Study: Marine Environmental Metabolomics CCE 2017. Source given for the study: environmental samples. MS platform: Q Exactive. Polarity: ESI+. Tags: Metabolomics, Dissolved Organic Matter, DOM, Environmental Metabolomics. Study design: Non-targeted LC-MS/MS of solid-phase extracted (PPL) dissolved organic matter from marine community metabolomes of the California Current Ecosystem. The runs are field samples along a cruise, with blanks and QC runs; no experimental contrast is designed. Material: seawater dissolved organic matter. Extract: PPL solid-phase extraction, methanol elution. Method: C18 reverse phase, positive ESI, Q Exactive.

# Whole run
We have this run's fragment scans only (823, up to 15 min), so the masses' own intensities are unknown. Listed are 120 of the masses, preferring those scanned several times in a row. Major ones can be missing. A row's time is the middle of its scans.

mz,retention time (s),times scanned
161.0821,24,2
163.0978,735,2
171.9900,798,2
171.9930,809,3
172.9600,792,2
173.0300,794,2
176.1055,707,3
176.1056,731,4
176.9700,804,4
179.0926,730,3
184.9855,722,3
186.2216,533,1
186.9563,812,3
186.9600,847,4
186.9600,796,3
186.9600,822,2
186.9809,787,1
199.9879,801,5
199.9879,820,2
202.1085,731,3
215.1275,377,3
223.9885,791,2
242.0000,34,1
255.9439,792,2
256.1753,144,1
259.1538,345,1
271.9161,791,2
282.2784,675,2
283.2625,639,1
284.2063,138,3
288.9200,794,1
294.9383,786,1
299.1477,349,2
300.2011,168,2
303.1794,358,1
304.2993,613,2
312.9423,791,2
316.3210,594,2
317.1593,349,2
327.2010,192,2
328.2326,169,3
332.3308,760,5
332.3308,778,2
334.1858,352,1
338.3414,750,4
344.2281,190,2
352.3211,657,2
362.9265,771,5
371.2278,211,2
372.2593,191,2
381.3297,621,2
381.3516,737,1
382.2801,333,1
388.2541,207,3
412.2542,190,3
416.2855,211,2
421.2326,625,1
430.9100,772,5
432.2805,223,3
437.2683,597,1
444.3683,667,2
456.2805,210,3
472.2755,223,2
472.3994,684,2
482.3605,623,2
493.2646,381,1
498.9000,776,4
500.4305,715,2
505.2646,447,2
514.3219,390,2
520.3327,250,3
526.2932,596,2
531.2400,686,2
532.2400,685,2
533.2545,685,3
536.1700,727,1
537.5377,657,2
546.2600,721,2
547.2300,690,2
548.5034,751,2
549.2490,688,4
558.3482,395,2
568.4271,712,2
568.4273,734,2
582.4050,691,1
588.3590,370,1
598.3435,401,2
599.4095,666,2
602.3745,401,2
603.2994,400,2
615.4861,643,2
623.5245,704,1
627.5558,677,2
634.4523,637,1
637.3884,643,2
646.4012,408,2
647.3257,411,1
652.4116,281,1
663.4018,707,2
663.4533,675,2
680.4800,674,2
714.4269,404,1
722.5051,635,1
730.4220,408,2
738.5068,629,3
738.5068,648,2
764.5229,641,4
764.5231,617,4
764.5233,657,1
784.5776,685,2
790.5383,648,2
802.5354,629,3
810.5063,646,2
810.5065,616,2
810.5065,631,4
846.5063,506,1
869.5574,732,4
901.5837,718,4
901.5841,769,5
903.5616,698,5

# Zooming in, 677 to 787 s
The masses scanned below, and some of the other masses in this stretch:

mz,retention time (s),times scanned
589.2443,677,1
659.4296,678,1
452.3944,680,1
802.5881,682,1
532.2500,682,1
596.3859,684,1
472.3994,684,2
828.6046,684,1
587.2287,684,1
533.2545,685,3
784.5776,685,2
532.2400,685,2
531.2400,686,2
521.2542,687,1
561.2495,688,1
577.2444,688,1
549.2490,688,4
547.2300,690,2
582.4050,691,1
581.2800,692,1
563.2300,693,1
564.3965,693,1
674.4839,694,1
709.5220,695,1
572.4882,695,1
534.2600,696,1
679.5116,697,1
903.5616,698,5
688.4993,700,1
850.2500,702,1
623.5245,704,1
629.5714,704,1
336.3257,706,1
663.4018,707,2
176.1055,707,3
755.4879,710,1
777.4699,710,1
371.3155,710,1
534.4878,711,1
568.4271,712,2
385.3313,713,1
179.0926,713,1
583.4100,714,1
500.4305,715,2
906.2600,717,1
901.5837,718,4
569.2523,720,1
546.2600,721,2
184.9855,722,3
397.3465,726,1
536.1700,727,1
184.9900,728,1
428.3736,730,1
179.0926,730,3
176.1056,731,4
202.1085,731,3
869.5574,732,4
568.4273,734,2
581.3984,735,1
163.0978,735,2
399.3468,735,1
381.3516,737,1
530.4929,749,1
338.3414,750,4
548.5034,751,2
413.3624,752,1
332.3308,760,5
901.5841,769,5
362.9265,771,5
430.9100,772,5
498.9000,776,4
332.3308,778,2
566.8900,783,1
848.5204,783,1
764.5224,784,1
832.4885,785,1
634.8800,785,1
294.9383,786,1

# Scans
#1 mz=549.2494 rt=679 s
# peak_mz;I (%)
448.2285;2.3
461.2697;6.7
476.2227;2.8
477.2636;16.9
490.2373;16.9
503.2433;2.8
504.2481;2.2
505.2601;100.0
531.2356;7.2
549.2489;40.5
C33H33N4O4+; most likely C33H32N4O4 as [M+H]+. No structure assigned.
Chance of each structure for C33H32N4O4 [M+H]+:
CCC1=C(C)C2=NC1=CC1=NC3=C4C5=NC(=CC6=NC(=C2)C(CC)=C6C)C(C)C5CCC(=O)C4(O)OC(=O)C3=C1C (in silico), p=0.14
none of these, p=0.86
Annotated peaks:
461.2697 = C31H33N4+ (C2O4 lost)
477.2636 = C31H33N4O+ (C2O3 lost)
505.2601 = C32H33N4O2+ (CO2 lost)
549.2489 = C33H33N4O4+ (precursor)

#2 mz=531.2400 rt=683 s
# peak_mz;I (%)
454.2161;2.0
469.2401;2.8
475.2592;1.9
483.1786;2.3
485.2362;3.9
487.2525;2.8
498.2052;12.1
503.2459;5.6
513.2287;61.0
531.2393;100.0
Ranked ion formulas (unconfirmed): C31H36N2O4P+, score 0.20. Neutral losses: H2O to 513.2287.

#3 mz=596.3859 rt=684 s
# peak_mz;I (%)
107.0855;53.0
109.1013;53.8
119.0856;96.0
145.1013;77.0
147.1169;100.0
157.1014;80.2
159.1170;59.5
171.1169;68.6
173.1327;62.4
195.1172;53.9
Ranked ion formulas (unconfirmed): C36H55NO4P+, score 0.18. Fragments with one fitting formula: 173.1327 C13H17+, 171.1169 C13H15+, 159.1170 C12H15+, 157.1014 C12H13+, 147.1169 C11H15+, 145.1013 C11H13+, 119.0856 C9H11+, 109.1013 C8H13+, 107.0855 C8H11+.

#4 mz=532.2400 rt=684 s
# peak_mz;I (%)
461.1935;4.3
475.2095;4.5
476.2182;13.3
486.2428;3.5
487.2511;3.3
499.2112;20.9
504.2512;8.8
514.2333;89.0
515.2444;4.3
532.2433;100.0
Ranked ion formulas (unconfirmed): C28H33F3N3O4+, score 0.11.

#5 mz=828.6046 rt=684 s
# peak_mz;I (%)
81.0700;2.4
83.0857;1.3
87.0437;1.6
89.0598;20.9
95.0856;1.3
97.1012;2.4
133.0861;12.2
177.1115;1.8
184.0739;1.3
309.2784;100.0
Tentatively CCCCCCCCC=CCCCCCCCC(=O)OCCOCCOCCOCCOCCOCCOCCOCCOCCOCCOCCOCCO or a related isomer (C42H82O14, [M+NH4]+).
Annotated peaks:
89.0598 = C4H9O2+
133.0861 = C6H13O3+
309.2784 = C20H37O2+

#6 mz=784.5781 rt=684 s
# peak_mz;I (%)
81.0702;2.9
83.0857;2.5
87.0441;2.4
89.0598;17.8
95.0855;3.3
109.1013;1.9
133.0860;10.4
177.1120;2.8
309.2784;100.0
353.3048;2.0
C40H82NO13+; most likely C40H78O13 as [M+NH4]+. No structure assigned.
Chance of each structure for C40H78O13 [M+NH4]+:
CCCCCCCCC=CCCCCCCCC(=O)OCCOCCOCCOCCOCCOCCOCCOCCOCCOCCOCCO (in silico), p=0.20
none of these, p=0.80
Annotated peaks:
89.0598 = C4H9O2+
133.0860 = C6H13O3+
309.2784 = C20H37O2+

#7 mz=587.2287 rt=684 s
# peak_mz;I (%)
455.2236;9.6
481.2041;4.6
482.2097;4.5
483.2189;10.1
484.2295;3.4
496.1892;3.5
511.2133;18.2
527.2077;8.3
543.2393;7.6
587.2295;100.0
C35H31N4O5+; most likely C35H30N4O5 as [M+H]+. No structure assigned.
Annotated peaks:
483.2189 = C32H27N4O+ (C3H4O4 lost)
511.2133 = C33H27N4O2+ (C2H4O3 lost)
527.2077 = C33H27N4O3+ (C2H4O2 lost)
543.2393 = C34H31N4O3+ (CO2 lost)
587.2295 = C35H31N4O5+ (precursor)

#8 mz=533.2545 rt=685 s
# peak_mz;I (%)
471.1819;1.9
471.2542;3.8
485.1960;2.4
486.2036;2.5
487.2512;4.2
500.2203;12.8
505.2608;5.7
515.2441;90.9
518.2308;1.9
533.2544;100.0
C33H33N4O3+; most likely C33H32N4O3 as [M+H]+. No structure assigned.
Annotated peaks:
471.2542 = C32H31N4+ (CH2O3 lost)
487.2512 = C32H31N4O+ (CH2O2 lost)
500.2203 = C32H28N4O2+•
505.2608 = C32H33N4O2+ (CO lost)
515.2441 = C33H31N4O2+ (H2O lost)
533.2544 = C33H33N4O3+ (precursor)

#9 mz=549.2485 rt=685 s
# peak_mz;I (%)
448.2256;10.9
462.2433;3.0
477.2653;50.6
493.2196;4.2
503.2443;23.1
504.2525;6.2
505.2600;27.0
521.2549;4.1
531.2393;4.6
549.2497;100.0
Tentatively C=Cc1c(C)c2cc3nc4c5c6nc(cc7[nH]c(cc1[nH]2)c(C)c7CC)C(C)=C6C(=O)OC5(O)C(=O)CCC4C3C or a related isomer (C33H32N4O4, [M+H]+).
Chance of each structure for C33H32N4O4 [M+H]+:
C=Cc1c(C)c2cc3nc4c5c6nc(cc7[nH]c(cc1[nH]2)c(C)c7CC)C(C)=C6C(=O)OC5(O)C(=O)CCC4C3C, p=0.35
C=CC1=C(C)c2cc3[nH]c(c4c5[nH]c(cc6nc(cc1n2)C(C)=C6CC)c(C)c5C(=O)OC4=O)C(CCC=O)C3C (in silico), p=0.04
none of these, p=0.61
Annotated peaks:
462.2433 = C32H32NO2+ (CHN3O2 lost)
477.2653 = C31H33N4O+ (C2O3 lost)
503.2443 = C32H31N4O2+ (CH2O2 lost)
504.2525 = C32H32N4O2+•
505.2600 = C32H33N4O2+ (CO2 lost)
521.2549 = C32H33N4O3+ (CO lost)
531.2393 = C33H31N4O3+ (H2O lost)
549.2497 = C33H33N4O4+ (precursor)

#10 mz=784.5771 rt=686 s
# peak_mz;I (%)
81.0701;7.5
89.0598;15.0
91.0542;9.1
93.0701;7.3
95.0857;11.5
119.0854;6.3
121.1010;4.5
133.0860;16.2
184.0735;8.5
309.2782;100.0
C40H82NO13+; most likely C40H78O13 as [M+NH4]+. No structure assigned.
Chance of each structure for C40H78O13 [M+NH4]+:
CCCCCCCCC=CCCCCCCCC(=O)OCCOCCOCCOCCOCCOCCOCCOCCOCCOCCOCCO (in silico), p=0.20
none of these, p=0.80
Annotated peaks:
81.0701 = C6H9+
89.0598 = C4H9O2+
91.0542 = C7H7+
93.0701 = C7H9+
95.0857 = C7H11+
119.0854 = C9H11+
121.1010 = C9H13+
133.0860 = C6H13O3+
309.2782 = C20H37O2+

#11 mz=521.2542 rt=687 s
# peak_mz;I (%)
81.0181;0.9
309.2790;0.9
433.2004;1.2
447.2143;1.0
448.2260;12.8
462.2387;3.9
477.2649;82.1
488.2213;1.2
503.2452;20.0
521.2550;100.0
C32H33N4O3+; most likely C32H32N4O3 as [M+H]+. No structure assigned.
Annotated peaks:
477.2649 = C31H33N4O+ (CO2 lost)
503.2452 = C32H31N4O2+ (H2O lost)
521.2550 = C32H33N4O3+ (precursor)

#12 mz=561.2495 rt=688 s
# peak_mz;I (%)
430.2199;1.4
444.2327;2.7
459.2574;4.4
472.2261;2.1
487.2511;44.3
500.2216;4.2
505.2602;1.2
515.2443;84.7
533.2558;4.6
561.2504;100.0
Best ion formula, uncertain: C34H33N4O4+.
Annotated peaks:
515.2443 = C33H31N4O2+ (CH2O2 lost)
533.2558 = C33H33N4O3+ (CO lost)
561.2504 = C34H33N4O4+ (precursor)

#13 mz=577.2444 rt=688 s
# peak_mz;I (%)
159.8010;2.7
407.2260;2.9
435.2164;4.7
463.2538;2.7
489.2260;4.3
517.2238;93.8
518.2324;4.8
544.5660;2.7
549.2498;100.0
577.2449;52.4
Best ion formula, uncertain: C34H33N4O5+. Class: Tetrapyrroles and derivatives.
Chance of each structure for C34H32N4O5 [M+H]+:
C=Cc1c(C)c2cc3nc(c4c5[nH]c(cc6nc(cc1[nH]2)C(C)=C6CC)c(C)c5C(=O)OC4=O)C(CCC(=O)OC)=C3C, p=0.07
C=CC1=C(C)c2cc3nc(c4c5[nH]c(cc6[nH]c(cc1n2)c(C)c6CC)c(C)c5C(=O)OC(=O)C4)C(=CCC(=O)O)C3C, p=0.06
C=Cc1c(C)c2cc3nc(c4c5nc(cc6[nH]c(cc1[nH]2)c(C)c6CC)C(C)=C5C(=O)OC(=O)C4)C1(C3)CC1CC(=O)O, p=0.04
none of these, p=0.83
Annotated peaks:
517.2238 = C32H29N4O3+ (C2H4O2 lost)
549.2498 = C33H33N4O4+ (CO lost)
577.2449 = C34H33N4O5+ (precursor)

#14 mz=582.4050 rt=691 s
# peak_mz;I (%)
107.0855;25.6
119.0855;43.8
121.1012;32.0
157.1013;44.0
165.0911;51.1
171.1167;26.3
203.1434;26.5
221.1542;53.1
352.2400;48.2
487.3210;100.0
Fragments with one fitting formula: 171.1167 C13H15+, 157.1013 C12H13+, 121.1012 C9H13+, 119.0855 C9H11+, 107.0855 C8H11+.

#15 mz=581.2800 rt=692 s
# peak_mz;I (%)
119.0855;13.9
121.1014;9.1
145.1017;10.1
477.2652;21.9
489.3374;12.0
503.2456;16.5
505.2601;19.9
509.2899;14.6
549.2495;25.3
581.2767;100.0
Fragments with one fitting formula: 145.1017 C11H13+, 121.1014 C9H13+, 119.0855 C9H11+.

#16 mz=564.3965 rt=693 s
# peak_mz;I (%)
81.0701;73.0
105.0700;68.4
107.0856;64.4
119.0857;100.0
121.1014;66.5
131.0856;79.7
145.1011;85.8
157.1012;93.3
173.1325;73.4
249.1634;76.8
Fragments with one fitting formula: 173.1325 C13H17+, 157.1012 C12H13+, 145.1011 C11H13+, 131.0856 C10H11+, 121.1014 C9H13+, 119.0857 C9H11+, 107.0856 C8H11+, 105.0700 C8H9+, 81.0701 C6H9+.

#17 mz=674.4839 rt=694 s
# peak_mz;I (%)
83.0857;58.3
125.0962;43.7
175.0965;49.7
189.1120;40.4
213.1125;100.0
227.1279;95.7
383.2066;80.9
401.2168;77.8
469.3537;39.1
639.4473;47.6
Best ion formula, uncertain: C36H68NO10+.
Annotated peaks:
83.0857 = C6H11+
125.0962 = C8H13O+
175.0965 = C8H15O4+
189.1120 = C9H17O4+
213.1125 = C11H17O4+
227.1279 = C12H19O4+
401.2168 = C20H33O8+
469.3537 = C27H49O6+
639.4473 = C36H63O9+ (H2O + NH3 lost)

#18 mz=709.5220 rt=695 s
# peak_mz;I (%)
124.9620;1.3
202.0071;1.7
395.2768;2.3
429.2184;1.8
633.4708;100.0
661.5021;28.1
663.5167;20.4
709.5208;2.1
Ranked ion formulas (unconfirmed): C39H74NaO9+, score 0.38; C36H73N2O11+, score 0.11. Neutral losses: CH2O2 to 663.5167.

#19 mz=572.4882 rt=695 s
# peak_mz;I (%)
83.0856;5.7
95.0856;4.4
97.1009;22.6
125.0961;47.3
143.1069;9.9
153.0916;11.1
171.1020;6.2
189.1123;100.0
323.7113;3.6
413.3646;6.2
C33H66NO6+; most likely C33H62O6 as [M+NH4]+. No structure assigned.
Annotated peaks:
83.0856 = C6H11+
95.0856 = C7H11+
97.1009 = C7H13+
125.0961 = C8H13O+
143.1069 = C8H15O2+
153.0916 = C9H13O2+
171.1020 = C9H15O3+
189.1123 = C9H17O4+

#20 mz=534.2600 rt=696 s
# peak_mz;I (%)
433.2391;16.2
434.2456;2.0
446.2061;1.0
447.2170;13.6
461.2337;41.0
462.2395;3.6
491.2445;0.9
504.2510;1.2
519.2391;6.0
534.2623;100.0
Best ion formula, uncertain: C33H33N4O3+. The selected precursor is its M+1 isotope peak.

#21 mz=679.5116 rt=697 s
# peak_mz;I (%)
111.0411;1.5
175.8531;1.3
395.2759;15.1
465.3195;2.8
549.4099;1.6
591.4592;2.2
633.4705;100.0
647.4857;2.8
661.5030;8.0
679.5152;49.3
C38H72NaO8+; most likely C38H72O8 as [M+Na]+. No structure assigned.
Annotated peaks:
395.2759 = C21H40NaO5+
633.4705 = C36H66NaO7+ (C2H6O lost)
661.5030 = C38H70NaO7+ (H2O lost)
679.5152 = C38H72NaO8+ (precursor)

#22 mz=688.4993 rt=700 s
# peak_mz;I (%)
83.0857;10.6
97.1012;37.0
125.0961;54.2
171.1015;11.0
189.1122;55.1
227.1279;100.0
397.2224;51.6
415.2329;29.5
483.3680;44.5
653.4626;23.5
Best ion formula, uncertain: C37H70NO10+.
Annotated peaks:
83.0857 = C6H11+
97.1012 = C7H13+
125.0961 = C8H13O+
171.1015 = C9H15O3+
189.1122 = C9H17O4+
227.1279 = C12H19O4+
415.2329 = C21H35O8+
483.3680 = C28H51O6+
653.4626 = C37H65O9+ (H2O + NH3 lost)

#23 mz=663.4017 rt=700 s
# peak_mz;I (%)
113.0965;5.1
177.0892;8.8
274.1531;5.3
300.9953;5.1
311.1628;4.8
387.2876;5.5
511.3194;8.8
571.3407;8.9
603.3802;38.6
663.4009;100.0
C42H56NaO5+; most likely C42H56O5 as [M+Na]+. No structure assigned.
Chance of each structure for C42H56O5 [M+Na]+:
Crassostreaxanthin A acetate, CC(=O)CC1CC(C)C(C)(CC(=O)C(C)=CC=CC(C)=CC=CC=C(C)C=CC=C(C)C#CC2=C(C)CC(OC(C)=O)CC2(C)C)O1, p=0.33
none of these, p=0.67
Annotated peaks:
113.0965 = C7H13O+
177.0892 = C9H14NaO2+
274.1531 = C15H23NaO3+•
311.1628 = C18H24NaO3+
387.2876 = C23H40NaO3+
603.3802 = C40H52NaO3+ (C2H4O2 lost)
663.4009 = C42H56NaO5+ (precursor)

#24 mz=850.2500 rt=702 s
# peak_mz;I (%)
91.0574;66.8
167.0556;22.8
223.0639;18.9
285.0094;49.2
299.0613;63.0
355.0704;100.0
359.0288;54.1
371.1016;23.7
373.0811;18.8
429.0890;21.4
Likely siloxane background ion.

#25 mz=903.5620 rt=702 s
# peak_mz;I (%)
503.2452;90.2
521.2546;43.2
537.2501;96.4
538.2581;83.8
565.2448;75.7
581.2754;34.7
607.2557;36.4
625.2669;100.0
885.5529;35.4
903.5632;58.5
Tentatively C=Cc1c(C)c2cc3nc(c4c5nc(cc6[nH]c(cc1[nH]2)c(C)c6CC)C(C)=C5C(=O)OC4(O)C(=O)OC)C(CCC(=O)OCC=C(C)CCCC(C)CCCC(C)CCCC(C)C)C3C or a related isomer (C55H74N4O7, [M+H]+). Class: Tetrapyrroles and derivatives.
Annotated peaks:
503.2452 = C32H31N4O2+
537.2501 = C32H33N4O4+
538.2581 = C34H36NO5+
565.2448 = C33H33N4O5+
581.2754 = C34H37N4O5+
607.2557 = C35H35N4O6+
625.2669 = C35H37N4O7+
885.5529 = C55H73N4O6+ (H2O lost)
903.5632 = C55H75N4O7+ (precursor)

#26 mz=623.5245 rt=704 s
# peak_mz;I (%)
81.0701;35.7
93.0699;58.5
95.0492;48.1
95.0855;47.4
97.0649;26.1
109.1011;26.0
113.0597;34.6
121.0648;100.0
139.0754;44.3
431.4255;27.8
Best ion formula, uncertain: C38H71O6+.
Annotated peaks:
81.0701 = C6H9+
93.0699 = C7H9+
95.0492 = C6H7O+
95.0855 = C7H11+
97.0649 = C6H9O+
109.1011 = C8H13+
113.0597 = C6H9O2+
121.0648 = C8H9O+
139.0754 = C8H11O2+
431.4255 = C30H55O+ (C8H16O5 lost)

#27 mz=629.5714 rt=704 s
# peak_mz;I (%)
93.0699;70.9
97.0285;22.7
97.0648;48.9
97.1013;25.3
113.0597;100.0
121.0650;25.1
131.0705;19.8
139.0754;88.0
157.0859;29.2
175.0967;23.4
Ranked ion formulas (unconfirmed): C38H77O6+, score 0.86. If right, neutral C38H76O6, [M+H]+. Assuming C38H77O6+: assigned ions: 175.0967 C8H15O4+, 157.0859 C8H13O3+, 139.0754 C8H11O2+, 131.0705 C6H11O3+, 121.0650 C8H9O+, 113.0597 C6H9O2+, 97.1013 C7H13+, 97.0648 C6H9O+, 97.0285 C5H5O2+, 93.0699 C7H9+.

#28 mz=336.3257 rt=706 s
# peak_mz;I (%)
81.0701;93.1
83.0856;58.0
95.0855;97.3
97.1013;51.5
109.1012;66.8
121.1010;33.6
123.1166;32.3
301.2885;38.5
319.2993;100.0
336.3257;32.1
C22H42NO+; most likely C22H41NO as [M+H]+. No structure assigned.
Annotated peaks:
81.0701 = C6H9+
83.0856 = C6H11+
95.0855 = C7H11+
97.1013 = C7H13+
109.1012 = C8H13+
121.1010 = C9H13+
123.1166 = C9H15+
301.2885 = C22H37+ (H2O + NH3 lost)
319.2993 = C22H39O+ (NH3 lost)
336.3257 = C22H42NO+ (precursor)

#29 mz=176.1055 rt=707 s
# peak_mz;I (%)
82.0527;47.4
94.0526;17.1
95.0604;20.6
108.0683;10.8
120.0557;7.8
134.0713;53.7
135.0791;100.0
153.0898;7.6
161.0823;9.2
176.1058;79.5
Fragments with one fitting formula: 161.0823 C8H9N4+, 134.0713 C7H8N3+, 120.0557 C6H6N3+.

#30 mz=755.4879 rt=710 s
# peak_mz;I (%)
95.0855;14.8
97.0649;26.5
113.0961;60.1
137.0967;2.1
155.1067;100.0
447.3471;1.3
Ranked ion formulas (unconfirmed): C48H67O7+, score 0.77; C41H72O10P+, score 0.11. If right, neutral C48H66O7, [M+H]+. Assuming C48H67O7+: assigned ions: 155.1067 C9H15O2+, 113.0961 C7H13O+, 97.0649 C6H9O+, 95.0855 C7H11+.

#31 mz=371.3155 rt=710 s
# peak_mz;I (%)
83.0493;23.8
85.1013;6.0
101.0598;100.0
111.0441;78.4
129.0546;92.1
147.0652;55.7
[M+H]+, C22H42O4, CCCCC(CC)COC(=O)CCCCC(=O)OCC(CC)CCCC, Di(2-ethylhexyl) adipate [level 2] Regioisomers cannot be ruled out by MS2.
Annotated peaks:
83.0493 = C5H7O+
101.0598 = C5H9O2+
111.0441 = C6H7O2+
129.0546 = C6H9O3+
147.0652 = C6H11O4+

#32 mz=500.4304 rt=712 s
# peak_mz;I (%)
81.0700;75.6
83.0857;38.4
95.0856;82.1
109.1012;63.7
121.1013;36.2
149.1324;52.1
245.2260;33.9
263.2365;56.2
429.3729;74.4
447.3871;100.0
Best ion formula, uncertain: C29H58NO5+.
Annotated peaks:
81.0700 = C6H9+
83.0857 = C6H11+
95.0856 = C7H11+
109.1012 = C8H13+
121.1013 = C9H13+
149.1324 = C11H17+
245.2260 = C18H29+
263.2365 = C18H31O+
429.3729 = C29H49O2+

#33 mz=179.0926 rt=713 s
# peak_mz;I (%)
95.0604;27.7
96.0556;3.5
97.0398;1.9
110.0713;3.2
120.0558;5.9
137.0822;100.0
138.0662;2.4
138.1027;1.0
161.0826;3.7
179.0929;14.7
Composition C8H11N4O+; not identified further.
Annotated peaks:
95.0604 = C5H7N2+ (C3H4N2O lost)
120.0558 = C6H6N3+ (C2H5NO lost)
137.0822 = C6H9N4+ (C2H2O lost)
179.0929 = C8H11N4O+ (precursor)

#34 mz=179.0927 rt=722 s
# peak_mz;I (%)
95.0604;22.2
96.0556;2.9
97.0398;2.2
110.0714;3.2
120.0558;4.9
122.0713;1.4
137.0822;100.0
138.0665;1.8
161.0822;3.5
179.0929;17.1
Composition C8H11N4O+; not identified further.
Annotated peaks:
95.0604 = C5H7N2+ (C3H4N2O lost)
120.0558 = C6H6N3+ (C2H5NO lost)
137.0822 = C6H9N4+ (C2H2O lost)
179.0929 = C8H11N4O+ (precursor)

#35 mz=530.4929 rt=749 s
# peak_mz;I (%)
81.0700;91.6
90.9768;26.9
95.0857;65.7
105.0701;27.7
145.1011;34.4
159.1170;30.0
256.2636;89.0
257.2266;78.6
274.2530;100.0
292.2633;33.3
Tentatively the lipid Cer 35:3;O2 (C35H65NO3, [M+H-H2O]+).
Annotated peaks:
81.0700 = C6H9+
95.0857 = C7H11+
105.0701 = C8H9+
145.1011 = C11H13+
159.1170 = C12H15+
256.2636 = C16H34NO+
257.2266 = C19H29+
274.2530 = C19H32N+
292.2633 = C19H34NO+

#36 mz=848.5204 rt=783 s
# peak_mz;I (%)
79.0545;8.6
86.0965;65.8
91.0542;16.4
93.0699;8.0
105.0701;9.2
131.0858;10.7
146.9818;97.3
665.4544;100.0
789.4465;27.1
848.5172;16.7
C48H76NNaO8P+; most likely C48H76NO8P as [M+Na]+. No structure assigned. Class: Glycerophospholipids.
Annotated peaks:
79.0545 = C6H7+
86.0965 = C5H12N+
91.0542 = C7H7+
93.0699 = C7H9+
105.0701 = C8H9+
131.0858 = C10H11+
146.9818 = C2H5NaO4P+
789.4465 = C45H67NaO8P+ (C3H9N lost)
848.5172 = C48H76NNaO8P+ (precursor)

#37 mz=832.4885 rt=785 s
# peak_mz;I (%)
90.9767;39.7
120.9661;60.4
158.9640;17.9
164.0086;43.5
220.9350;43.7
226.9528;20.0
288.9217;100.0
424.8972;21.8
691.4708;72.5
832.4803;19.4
Neutral losses: C2H8NO4P to 691.4708.

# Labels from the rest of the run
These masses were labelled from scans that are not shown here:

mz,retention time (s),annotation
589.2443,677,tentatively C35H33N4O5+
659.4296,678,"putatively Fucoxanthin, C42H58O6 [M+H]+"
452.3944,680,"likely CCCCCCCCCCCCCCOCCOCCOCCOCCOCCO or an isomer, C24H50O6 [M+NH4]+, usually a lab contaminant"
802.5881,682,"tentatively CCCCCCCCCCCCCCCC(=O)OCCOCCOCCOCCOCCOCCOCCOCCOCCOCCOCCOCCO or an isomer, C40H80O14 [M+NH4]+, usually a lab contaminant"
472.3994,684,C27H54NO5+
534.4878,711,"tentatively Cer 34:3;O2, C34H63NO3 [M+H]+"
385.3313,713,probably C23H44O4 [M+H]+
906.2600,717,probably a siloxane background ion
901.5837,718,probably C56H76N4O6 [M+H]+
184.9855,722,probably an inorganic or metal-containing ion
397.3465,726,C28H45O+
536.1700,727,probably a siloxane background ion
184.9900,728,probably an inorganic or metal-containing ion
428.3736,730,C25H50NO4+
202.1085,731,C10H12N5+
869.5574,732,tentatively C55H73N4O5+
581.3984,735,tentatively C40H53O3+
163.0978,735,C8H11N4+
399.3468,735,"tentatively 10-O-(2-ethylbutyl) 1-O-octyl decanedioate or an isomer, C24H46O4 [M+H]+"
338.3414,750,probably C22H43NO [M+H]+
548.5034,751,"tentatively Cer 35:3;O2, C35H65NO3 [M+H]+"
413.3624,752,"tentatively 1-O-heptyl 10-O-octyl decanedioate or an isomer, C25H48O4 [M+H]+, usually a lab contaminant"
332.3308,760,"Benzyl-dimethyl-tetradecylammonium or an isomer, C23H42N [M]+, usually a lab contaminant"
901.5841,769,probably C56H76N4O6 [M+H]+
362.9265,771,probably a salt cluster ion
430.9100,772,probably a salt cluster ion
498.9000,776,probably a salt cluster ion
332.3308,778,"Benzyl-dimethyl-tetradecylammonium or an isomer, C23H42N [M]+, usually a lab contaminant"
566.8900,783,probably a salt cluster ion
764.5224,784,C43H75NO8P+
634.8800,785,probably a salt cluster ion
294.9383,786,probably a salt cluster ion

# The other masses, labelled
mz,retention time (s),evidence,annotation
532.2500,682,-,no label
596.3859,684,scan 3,no label
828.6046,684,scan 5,"tentatively CCCCCCCCC=CCCCCCCCC(=O)OCCOCCOCCOCCOCCOCCOCCOCCOCCOCCOCCOCCO or an isomer, C42H82O14 [M+NH4]+, usually a lab contaminant"
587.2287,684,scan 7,probably C35H30N4O5 [M+H]+
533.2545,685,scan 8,probably C33H32N4O3 [M+H]+
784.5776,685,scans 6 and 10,probably C40H78O13 [M+NH4]+
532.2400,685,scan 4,no label
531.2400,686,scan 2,no label
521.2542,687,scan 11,probably C32H32N4O3 [M+H]+
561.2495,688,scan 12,tentatively C34H33N4O4+
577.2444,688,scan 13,tentatively C34H33N4O5+
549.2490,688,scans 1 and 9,"tentatively C=Cc1c(C)c2cc3nc4c5c6nc(cc7[nH]c(cc1[nH]2)c(C)c7CC)C(C)=C6C(=O)OC5(O)C(=O)CCC4C3C or an isomer, C33H32N4O4 [M+H]+"
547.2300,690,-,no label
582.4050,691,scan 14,no label
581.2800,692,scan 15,no label
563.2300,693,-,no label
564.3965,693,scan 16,no label
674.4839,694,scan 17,tentatively C36H68NO10+
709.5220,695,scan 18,no label
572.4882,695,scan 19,probably C33H62O6 [M+NH4]+
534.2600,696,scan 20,perhaps an isotope peak of C33H33N4O3+
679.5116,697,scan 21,probably C38H72O8 [M+Na]+
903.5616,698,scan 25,"tentatively C=Cc1c(C)c2cc3nc(c4c5nc(cc6[nH]c(cc1[nH]2)c(C)c6CC)C(C)=C5C(=O)OC4(O)C(=O)OC)C(CCC(=O)OCC=C(C)CCCC(C)CCCC(C)CCCC(C)C)C3C or an isomer, C55H74N4O7 [M+H]+"
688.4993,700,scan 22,tentatively C37H70NO10+
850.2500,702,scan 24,probably a siloxane background ion
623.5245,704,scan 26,tentatively C38H71O6+
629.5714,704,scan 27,no label
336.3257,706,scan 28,probably C22H41NO [M+H]+
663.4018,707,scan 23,probably C42H56O5 [M+Na]+
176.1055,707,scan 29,no label
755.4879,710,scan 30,no label
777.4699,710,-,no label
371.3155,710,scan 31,"putatively Di(2-ethylhexyl) adipate, C22H42O4 [M+H]+, usually a lab contaminant"
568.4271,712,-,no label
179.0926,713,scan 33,C8H11N4O+
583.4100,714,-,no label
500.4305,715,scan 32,tentatively C29H58NO5+
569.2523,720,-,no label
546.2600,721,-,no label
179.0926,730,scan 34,C8H11N4O+
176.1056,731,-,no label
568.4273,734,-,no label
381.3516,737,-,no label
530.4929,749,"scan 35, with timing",probably [M+H-H2O]+ of the molecule that gives 548.5034 (tentatively Cer 35:3;O2)
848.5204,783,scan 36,probably C48H76NO8P [M+Na]+
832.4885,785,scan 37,no label

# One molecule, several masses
- At 751 s, 2 masses probably come from one molecule, tentatively Cer 35:3;O2 (C35H65NO3): 548.5034 [M+H]+ and 530.4929 [M+H-H2O]+.